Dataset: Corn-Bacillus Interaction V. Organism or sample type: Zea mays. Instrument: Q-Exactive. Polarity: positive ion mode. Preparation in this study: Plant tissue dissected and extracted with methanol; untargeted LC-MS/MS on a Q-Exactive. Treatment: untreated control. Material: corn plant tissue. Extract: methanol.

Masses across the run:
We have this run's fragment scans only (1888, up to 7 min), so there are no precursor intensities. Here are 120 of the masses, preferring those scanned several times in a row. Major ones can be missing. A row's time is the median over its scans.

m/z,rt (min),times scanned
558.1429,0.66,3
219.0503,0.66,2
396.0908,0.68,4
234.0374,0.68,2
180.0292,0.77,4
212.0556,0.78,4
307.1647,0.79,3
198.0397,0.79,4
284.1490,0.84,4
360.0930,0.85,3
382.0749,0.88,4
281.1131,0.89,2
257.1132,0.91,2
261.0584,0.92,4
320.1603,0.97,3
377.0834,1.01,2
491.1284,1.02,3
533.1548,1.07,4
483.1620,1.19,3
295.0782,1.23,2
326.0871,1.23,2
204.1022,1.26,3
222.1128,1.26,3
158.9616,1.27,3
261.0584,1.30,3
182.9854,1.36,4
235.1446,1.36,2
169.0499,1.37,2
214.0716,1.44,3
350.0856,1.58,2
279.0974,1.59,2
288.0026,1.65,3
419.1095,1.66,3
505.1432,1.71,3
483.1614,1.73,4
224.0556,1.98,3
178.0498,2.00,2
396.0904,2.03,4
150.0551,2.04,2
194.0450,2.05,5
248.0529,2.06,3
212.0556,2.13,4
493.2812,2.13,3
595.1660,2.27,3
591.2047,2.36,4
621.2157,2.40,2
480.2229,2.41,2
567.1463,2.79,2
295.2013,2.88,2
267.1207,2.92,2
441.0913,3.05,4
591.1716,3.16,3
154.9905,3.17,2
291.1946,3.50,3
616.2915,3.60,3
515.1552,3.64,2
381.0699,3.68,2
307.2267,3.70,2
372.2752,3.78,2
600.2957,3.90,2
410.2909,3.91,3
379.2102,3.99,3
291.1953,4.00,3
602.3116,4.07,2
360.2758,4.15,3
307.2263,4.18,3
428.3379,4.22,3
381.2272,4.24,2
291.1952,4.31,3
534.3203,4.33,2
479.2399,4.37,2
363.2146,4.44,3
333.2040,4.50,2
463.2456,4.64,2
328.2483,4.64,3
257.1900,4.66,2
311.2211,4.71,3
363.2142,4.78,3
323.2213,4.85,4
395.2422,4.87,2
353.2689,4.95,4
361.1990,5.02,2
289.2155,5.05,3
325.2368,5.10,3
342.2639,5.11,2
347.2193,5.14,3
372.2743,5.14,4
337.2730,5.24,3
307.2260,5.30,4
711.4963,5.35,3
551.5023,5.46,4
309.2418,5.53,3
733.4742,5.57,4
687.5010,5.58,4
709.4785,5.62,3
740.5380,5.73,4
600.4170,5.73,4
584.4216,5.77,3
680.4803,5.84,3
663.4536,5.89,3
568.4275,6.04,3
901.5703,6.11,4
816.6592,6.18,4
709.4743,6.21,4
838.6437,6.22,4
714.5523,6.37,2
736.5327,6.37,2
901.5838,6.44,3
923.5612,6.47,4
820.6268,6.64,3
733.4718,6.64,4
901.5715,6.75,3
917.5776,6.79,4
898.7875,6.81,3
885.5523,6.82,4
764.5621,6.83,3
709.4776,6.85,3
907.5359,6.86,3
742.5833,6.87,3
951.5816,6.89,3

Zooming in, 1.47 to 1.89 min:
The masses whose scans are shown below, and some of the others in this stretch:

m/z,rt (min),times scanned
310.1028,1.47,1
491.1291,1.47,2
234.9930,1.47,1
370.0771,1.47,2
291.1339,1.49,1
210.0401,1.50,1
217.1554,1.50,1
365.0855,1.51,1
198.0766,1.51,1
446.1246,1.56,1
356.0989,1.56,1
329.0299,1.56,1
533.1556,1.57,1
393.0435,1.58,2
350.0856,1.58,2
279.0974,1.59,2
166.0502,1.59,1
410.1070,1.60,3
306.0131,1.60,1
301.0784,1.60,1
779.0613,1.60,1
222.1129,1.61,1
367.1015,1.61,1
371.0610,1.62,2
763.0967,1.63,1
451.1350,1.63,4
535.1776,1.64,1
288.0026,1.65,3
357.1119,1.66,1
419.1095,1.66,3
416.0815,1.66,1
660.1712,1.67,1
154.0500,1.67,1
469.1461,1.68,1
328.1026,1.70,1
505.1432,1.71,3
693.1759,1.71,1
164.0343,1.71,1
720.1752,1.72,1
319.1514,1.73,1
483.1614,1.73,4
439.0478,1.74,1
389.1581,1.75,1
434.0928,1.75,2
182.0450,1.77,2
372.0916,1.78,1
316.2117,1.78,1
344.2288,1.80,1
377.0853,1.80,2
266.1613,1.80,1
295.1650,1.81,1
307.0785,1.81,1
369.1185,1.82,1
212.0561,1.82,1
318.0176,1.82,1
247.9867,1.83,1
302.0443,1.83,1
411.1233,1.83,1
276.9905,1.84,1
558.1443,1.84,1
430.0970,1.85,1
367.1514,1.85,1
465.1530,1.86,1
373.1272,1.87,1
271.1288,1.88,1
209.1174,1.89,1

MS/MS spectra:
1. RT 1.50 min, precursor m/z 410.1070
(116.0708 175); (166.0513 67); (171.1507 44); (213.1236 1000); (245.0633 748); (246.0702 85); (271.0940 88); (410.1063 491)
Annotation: Small ions: 116.0708 C5H10NO2+.

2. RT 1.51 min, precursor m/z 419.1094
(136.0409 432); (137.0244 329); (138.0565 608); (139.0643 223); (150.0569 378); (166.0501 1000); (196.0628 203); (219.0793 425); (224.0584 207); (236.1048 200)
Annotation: Reads as calcium adduct ion (CaC15H25NO10+). This scan alone may not settle the call.

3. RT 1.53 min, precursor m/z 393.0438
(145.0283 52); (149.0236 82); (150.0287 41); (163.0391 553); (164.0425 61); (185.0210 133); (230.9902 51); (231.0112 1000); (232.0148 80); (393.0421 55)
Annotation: [M+Na]+ of C15H14O11; best candidate, uncertain: 2-O-Caffeoylhydroxycitric acid, O=C(O)CC(O)(C(=O)O)C(OC(=O)C=Cc1ccc(O)c(O)c1)C(=O)O.
Possible structures for C15H14O11 [M+Na]+ (probability):
2-O-Caffeoylhydroxycitric acid, O=C(O)CC(O)(C(=O)O)C(OC(=O)C=Cc1ccc(O)c(O)c1)C(=O)O: 0.59
none of these: 0.41
Peak assignments:
145.0283 C9H5O2+
149.0236 C8H5O3+
163.0391 C9H7O3+
185.0210 C9H6NaO3+
231.0112 C6H8NaO8+
393.0421 C15H14NaO11+ (precursor)

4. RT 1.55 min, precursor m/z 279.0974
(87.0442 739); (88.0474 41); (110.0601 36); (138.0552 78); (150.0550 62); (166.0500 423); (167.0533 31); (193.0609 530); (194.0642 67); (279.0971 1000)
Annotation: Small ions: 87.0442 C4H7O2+. Candidate ion formulas, none certain: C13H15N2O5+ 0.48.

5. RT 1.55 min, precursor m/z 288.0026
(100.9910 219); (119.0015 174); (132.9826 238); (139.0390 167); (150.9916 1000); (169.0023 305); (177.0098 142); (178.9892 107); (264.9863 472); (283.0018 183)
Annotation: Reads as calcium adduct ion (CaC9H9N2O5Na+).

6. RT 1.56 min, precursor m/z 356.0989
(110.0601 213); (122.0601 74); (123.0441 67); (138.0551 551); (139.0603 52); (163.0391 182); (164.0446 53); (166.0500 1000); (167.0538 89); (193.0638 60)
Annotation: Tentatively DIMBOA + O-Hex, COc1ccc2c(c1)OC(OC1OC(CO)C(O)C(O)C1O)C(=O)N2O or a related isomer (C15H19NO10, [M+H-H2O]+).
Possible structures for C15H19NO10 [M+H-H2O]+ (probability):
DIMBOA + O-Hex, COc1ccc2c(c1)OC(OC1OC(CO)C(O)C(O)C1O)C(=O)N2O: 0.32
none of these: 0.68
Peak assignments:
110.0601 C6H8NO+
122.0601 C7H8NO+
123.0441 C7H7O2+
138.0551 C7H8NO2+
163.0391 C9H7O3+
166.0500 C8H8NO3+
193.0638 C14H9O+

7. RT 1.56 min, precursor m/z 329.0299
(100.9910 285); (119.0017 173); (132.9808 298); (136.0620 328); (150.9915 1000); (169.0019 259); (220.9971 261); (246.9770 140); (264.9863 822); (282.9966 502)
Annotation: Reads as calcium adduct ion (CaC10H13N2O8+).

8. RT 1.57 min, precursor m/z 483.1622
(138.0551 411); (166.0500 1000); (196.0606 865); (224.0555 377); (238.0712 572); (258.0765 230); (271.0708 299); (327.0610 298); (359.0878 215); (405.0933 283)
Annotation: Not annotated.

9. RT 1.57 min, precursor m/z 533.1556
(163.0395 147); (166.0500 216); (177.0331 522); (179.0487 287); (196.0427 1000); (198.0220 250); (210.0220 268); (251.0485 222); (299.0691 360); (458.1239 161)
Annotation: C20H29N4O11S+; most likely C20H28N4O11S as [M+H]+. No structure assigned.
Peak assignments:
163.0395 C9H7O3+
166.0500 C8H8NO3+
196.0427 C9H10NO2S+
198.0220 C8H8NO3S+
210.0220 C9H8NO3S+
299.0691 C12H15N2O5S+
458.1239 C18H24N3O9S+ (loss of C2H5NO2)

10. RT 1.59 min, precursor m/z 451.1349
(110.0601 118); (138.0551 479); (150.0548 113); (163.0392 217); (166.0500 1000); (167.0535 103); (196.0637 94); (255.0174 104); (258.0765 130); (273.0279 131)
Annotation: Best ion formula, uncertain: C20H23N2O10+. Another ion of the same compound would help confirm this.
Peak assignments:
110.0601 C6H8NO+
138.0551 C7H8NO2+
150.0548 C8H8NO2+
163.0392 C9H7O3+
166.0500 C8H8NO3+
258.0765 C14H12NO4+
273.0279 C13H7NO6+•

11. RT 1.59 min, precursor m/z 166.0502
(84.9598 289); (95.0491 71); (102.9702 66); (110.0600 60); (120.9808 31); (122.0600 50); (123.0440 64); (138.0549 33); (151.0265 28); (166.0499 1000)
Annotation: Reads as calcium adduct ion (CaC2H12N3O3+).

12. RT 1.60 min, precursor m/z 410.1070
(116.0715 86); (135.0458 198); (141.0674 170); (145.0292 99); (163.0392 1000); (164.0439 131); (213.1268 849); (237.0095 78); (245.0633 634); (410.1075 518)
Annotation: Small ions: 116.0715 C5H10NO2+. Candidate ion formulas, none certain: C19H19ClF2N3O3+ 0.43.

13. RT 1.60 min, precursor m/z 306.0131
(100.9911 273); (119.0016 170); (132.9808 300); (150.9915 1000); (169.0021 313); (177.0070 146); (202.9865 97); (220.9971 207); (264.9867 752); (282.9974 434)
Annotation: Reads as iron adduct ion (FeC6H15N2O7Na+).

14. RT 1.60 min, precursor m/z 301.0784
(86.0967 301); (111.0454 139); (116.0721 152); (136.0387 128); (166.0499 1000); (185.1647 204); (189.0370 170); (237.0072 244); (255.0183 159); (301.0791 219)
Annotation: Small ions: 86.0967 C5H12N+. Often a marker: 86.0967 (leucine or isoleucine immonium); isomers are possible.

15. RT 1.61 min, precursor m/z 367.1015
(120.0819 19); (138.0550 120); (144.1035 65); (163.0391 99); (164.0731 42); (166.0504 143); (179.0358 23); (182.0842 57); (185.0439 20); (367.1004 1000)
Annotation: Small ions: 120.0819 C8H10N+.

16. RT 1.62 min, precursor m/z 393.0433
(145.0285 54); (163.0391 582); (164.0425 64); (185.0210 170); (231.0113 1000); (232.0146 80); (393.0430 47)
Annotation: [M+Na]+ of C15H14O11; best candidate, uncertain: 2-O-Caffeoylhydroxycitric acid, O=C(O)CC(O)(C(=O)O)C(OC(=O)C=Cc1ccc(O)c(O)c1)C(=O)O.
Possible structures for C15H14O11 [M+Na]+ (probability):
2-O-Caffeoylhydroxycitric acid, O=C(O)CC(O)(C(=O)O)C(OC(=O)C=Cc1ccc(O)c(O)c1)C(=O)O: 0.59
none of these: 0.41
Peak assignments:
145.0285 C9H5O2+
163.0391 C9H7O3+
185.0210 C9H6NaO3+
231.0113 C6H8NaO8+
393.0430 C15H14NaO11+ (precursor)

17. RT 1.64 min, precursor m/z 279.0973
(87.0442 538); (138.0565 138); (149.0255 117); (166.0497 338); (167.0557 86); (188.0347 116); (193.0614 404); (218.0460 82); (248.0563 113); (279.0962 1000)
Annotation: Best ion formula, uncertain: C13H15N2O5+.
Peak assignments:
87.0442 C4H7O2+
166.0497 C8H8NO3+
188.0347 C10H6NO3+ (loss of C3H9NO2)
193.0614 C9H9N2O3+ (loss of C4H6O2)
218.0460 C11H8NO4+ (loss of C2H7NO)
248.0563 C12H10NO5+ (loss of CH5N)
279.0962 C13H15N2O5+ (precursor)

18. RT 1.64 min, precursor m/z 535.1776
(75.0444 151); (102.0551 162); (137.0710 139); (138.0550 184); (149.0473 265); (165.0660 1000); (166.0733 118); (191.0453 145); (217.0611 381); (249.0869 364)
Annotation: Small ions: 102.0551 C4H8NO2+, 75.0444 C3H7O2+.

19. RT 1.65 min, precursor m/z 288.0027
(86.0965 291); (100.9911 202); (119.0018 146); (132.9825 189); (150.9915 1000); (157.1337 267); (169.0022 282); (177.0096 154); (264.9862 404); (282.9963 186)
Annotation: Reads as calcium adduct ion (CaC9H9N2O5Na+).

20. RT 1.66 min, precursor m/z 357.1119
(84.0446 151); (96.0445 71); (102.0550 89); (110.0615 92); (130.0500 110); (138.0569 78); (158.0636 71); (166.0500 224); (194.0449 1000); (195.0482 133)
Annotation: Small ions: 130.0500 C5H8NO3+, 102.0550 C4H8NO2+, 84.0446 C4H6NO+. Often a marker: 84.0446 (glutamate or glutamine fragment); isomers are possible.

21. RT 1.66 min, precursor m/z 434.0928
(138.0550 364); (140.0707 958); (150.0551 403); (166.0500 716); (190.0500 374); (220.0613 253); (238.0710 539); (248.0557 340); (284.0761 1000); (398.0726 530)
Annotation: Best ion formula, uncertain: C16H20NO13+. Another ion of the same compound would help confirm this.
Peak assignments:
138.0550 C7H8NO2+
140.0707 C7H10NO2+
150.0551 C8H8NO2+
166.0500 C8H8NO3+
190.0500 C10H8NO3+
220.0613 C11H10NO4+
238.0710 C11H12NO5+
248.0557 C12H10NO5+
284.0761 C12H14NO7+
398.0726 C16H16NO11+ (loss of 2 H2O)

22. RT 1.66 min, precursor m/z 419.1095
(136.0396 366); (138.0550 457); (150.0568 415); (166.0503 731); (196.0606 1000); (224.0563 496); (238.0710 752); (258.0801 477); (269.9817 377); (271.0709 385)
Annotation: Reads as calcium adduct ion (CaC15H25NO10+).

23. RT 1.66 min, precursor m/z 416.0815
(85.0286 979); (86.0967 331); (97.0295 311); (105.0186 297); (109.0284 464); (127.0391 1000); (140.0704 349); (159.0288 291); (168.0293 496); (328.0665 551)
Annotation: C16H18NO12+; most likely C16H17NO12 as [M+H]+. No structure assigned. This scan alone may not settle the call.
Peak assignments:
85.0286 C4H5O2+
86.0967 C5H12N+
97.0295 C5H5O2+
105.0186 C3H5O4+
109.0284 C6H5O2+
127.0391 C6H7O3+
140.0704 C7H10NO2+
159.0288 C6H7O5+
168.0293 C7H6NO4+
328.0665 C13H14NO9+ (loss of C3H4O3)

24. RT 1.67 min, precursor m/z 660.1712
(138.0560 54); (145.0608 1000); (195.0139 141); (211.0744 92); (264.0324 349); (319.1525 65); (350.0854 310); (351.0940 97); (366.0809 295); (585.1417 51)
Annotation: C26H34N3O15S+; most likely C26H33N3O15S as [M+H]+. No structure assigned. Class: Carboxylic acids and derivatives. This scan alone may not settle the call.
Peak assignments:
138.0560 C7H8NO2+
145.0608 C5H9N2O3+
195.0139 C5H7O8+
585.1417 C24H29N2O13S+ (loss of C2H5NO2)

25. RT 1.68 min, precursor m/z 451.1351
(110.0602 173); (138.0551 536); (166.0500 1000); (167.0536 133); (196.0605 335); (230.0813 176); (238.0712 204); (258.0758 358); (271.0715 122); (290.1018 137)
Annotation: Best ion formula, uncertain: C20H23N2O10+.
Peak assignments:
110.0602 C6H8NO+
138.0551 C7H8NO2+
166.0500 C8H8NO3+
196.0605 C9H10NO4+
230.0813 C13H12NO3+
238.0712 C11H12NO5+
258.0758 C14H12NO4+
271.0715 C14H11N2O4+
290.1018 C15H16NO5+

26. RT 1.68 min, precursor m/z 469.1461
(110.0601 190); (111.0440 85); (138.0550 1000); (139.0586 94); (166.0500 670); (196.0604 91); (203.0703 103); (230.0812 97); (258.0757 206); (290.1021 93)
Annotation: Reads as metal adduct ion.

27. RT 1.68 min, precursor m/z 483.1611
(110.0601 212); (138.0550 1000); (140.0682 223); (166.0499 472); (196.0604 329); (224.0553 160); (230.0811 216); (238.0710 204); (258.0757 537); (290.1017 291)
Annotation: Best ion formula, uncertain: C21H27N2O11+.
Peak assignments:
110.0601 C6H8NO+
138.0550 C7H8NO2+
166.0499 C8H8NO3+
196.0604 C9H10NO4+
224.0553 C10H10NO5+
230.0811 C13H12NO3+
238.0710 C11H12NO5+
258.0757 C14H12NO4+
290.1017 C15H16NO5+

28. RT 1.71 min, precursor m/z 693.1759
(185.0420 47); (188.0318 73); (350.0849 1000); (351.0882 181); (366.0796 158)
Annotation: Candidate ion formulas, none certain: C33H34NaO15+ 0.18.

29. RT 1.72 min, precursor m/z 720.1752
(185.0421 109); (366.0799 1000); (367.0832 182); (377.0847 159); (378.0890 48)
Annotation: Candidate ion formulas, none certain: C30H35NNaO18+ 0.13.

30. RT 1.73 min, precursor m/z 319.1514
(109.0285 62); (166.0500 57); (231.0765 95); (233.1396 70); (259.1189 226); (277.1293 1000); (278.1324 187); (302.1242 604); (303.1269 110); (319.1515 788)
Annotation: Best ion formula, uncertain: C14H19N6O3+.
Peak assignments:
109.0285 C6H5O2+
166.0500 C8H8NO3+
231.0765 C12H11N2O3+ (loss of C2H8N4)
233.1396 C12H17N4O+ (loss of C2H2N2O2)
259.1189 C13H15N4O2+ (loss of CH4N2O)
277.1293 C13H17N4O3+ (loss of CH2N2)
302.1242 C14H16N5O3+ (loss of NH3)
319.1515 C14H19N6O3+ (precursor)

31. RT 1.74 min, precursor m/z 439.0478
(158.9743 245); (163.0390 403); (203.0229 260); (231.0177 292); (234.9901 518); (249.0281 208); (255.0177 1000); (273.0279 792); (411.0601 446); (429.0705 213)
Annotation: Candidate ion formulas, none certain: C14H19N2O10S2+ 0.15.

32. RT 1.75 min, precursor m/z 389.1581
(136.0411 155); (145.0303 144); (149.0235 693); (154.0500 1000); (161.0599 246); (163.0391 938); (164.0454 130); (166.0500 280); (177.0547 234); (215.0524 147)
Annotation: No confident match or formula.

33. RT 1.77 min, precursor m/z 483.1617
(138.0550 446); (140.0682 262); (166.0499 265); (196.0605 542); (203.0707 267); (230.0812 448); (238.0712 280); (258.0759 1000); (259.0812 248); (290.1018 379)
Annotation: Best ion formula, uncertain: C21H27N2O11+.
Peak assignments:
138.0550 C7H8NO2+
166.0499 C8H8NO3+
196.0605 C9H10NO4+
203.0707 C12H11O3+
230.0812 C13H12NO3+
238.0712 C11H12NO5+
258.0759 C14H12NO4+
290.1018 C15H16NO5+

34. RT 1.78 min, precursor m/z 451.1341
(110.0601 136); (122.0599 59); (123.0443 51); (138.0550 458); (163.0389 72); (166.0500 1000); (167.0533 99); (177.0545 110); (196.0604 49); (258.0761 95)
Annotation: Best ion formula, uncertain: C20H23N2O10+. Another ion of the same compound would help confirm this.
Peak assignments:
110.0601 C6H8NO+
122.0599 C7H8NO+
123.0443 C7H7O2+
138.0550 C7H8NO2+
163.0389 C9H7O3+
166.0500 C8H8NO3+
177.0545 C10H9O3+
196.0604 C9H10NO4+
258.0761 C14H12NO4+

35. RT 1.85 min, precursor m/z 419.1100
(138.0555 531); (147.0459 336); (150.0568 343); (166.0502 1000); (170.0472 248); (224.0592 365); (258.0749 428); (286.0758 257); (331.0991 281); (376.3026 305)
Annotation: Reads as calcium adduct ion (CaC15H25NO10+). This scan alone may not settle the call.

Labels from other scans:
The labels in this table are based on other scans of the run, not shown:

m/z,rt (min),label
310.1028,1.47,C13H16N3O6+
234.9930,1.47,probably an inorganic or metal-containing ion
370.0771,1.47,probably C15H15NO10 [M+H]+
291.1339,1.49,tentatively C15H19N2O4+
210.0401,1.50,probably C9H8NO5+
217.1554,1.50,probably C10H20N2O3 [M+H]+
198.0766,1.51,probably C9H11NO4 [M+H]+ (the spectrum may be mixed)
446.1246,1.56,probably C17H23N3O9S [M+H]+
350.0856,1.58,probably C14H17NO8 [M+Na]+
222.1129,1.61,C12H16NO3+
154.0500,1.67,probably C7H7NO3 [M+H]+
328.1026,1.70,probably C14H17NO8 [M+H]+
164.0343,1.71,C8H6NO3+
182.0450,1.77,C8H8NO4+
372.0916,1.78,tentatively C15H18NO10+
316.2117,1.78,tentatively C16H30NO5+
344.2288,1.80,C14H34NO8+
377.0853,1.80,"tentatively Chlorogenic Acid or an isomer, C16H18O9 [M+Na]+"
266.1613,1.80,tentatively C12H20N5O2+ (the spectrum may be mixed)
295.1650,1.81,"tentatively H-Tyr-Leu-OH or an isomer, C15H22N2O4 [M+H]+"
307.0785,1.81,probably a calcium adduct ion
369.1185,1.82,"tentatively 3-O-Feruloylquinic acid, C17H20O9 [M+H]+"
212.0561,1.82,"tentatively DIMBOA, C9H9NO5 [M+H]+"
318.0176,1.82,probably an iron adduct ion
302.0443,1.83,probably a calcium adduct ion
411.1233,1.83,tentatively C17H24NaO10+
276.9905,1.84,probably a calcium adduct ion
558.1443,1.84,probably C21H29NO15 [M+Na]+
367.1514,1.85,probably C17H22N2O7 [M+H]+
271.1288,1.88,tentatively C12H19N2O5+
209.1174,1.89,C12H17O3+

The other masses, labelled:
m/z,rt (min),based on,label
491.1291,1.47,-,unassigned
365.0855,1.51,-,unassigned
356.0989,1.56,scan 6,"tentatively DIMBOA + O-Hex or an isomer, C15H19NO10 [M+H-H2O]+"
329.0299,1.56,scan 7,probably a calcium adduct ion
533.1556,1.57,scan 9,probably C20H28N4O11S [M+H]+
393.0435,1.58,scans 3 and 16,"tentatively 2-O-Caffeoylhydroxycitric acid, C15H14O11 [M+Na]+"
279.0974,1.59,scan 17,tentatively C13H15N2O5+
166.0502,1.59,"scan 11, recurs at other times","probably a calcium adduct ion (perhaps background, or a peak's tail)"
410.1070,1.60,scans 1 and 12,unassigned
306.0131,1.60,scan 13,probably an iron adduct ion
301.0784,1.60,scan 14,unassigned
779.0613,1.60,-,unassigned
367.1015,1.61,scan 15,unassigned
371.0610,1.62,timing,probably [M+H]+ of the molecule that gives 393.0435 (tentatively 2-O-Caffeoylhydroxycitric acid)
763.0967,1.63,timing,probably [2M+Na]+ of the molecule that gives 393.0435 (tentatively 2-O-Caffeoylhydroxycitric acid)
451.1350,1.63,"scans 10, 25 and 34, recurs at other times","tentatively C20H23N2O10+ (perhaps background, or a peak's tail)"
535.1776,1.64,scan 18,unassigned
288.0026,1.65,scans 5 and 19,probably a calcium adduct ion
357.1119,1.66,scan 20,unassigned
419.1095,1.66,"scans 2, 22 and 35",probably a calcium adduct ion
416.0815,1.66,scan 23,probably C16H17NO12 [M+H]+
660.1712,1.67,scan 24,probably C26H33N3O15S [M+H]+
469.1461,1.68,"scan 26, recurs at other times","probably a metal adduct ion (perhaps background, or a peak's tail)"
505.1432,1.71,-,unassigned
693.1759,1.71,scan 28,unassigned
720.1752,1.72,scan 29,unassigned
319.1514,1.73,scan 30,tentatively C14H19N6O3+
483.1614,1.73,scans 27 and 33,tentatively C21H27N2O11+
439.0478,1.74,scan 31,unassigned
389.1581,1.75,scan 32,unassigned
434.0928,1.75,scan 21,tentatively C16H20NO13+
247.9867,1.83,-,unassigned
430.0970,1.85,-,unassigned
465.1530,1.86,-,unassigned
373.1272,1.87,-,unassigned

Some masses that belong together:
- At 1.58 min, 3 masses probably come from one molecule, tentatively 2-O-Caffeoylhydroxycitric acid (C15H14O11): 393.0435 [M+Na]+, 371.0610 [M+H]+ and 763.0967 [2M+Na]+.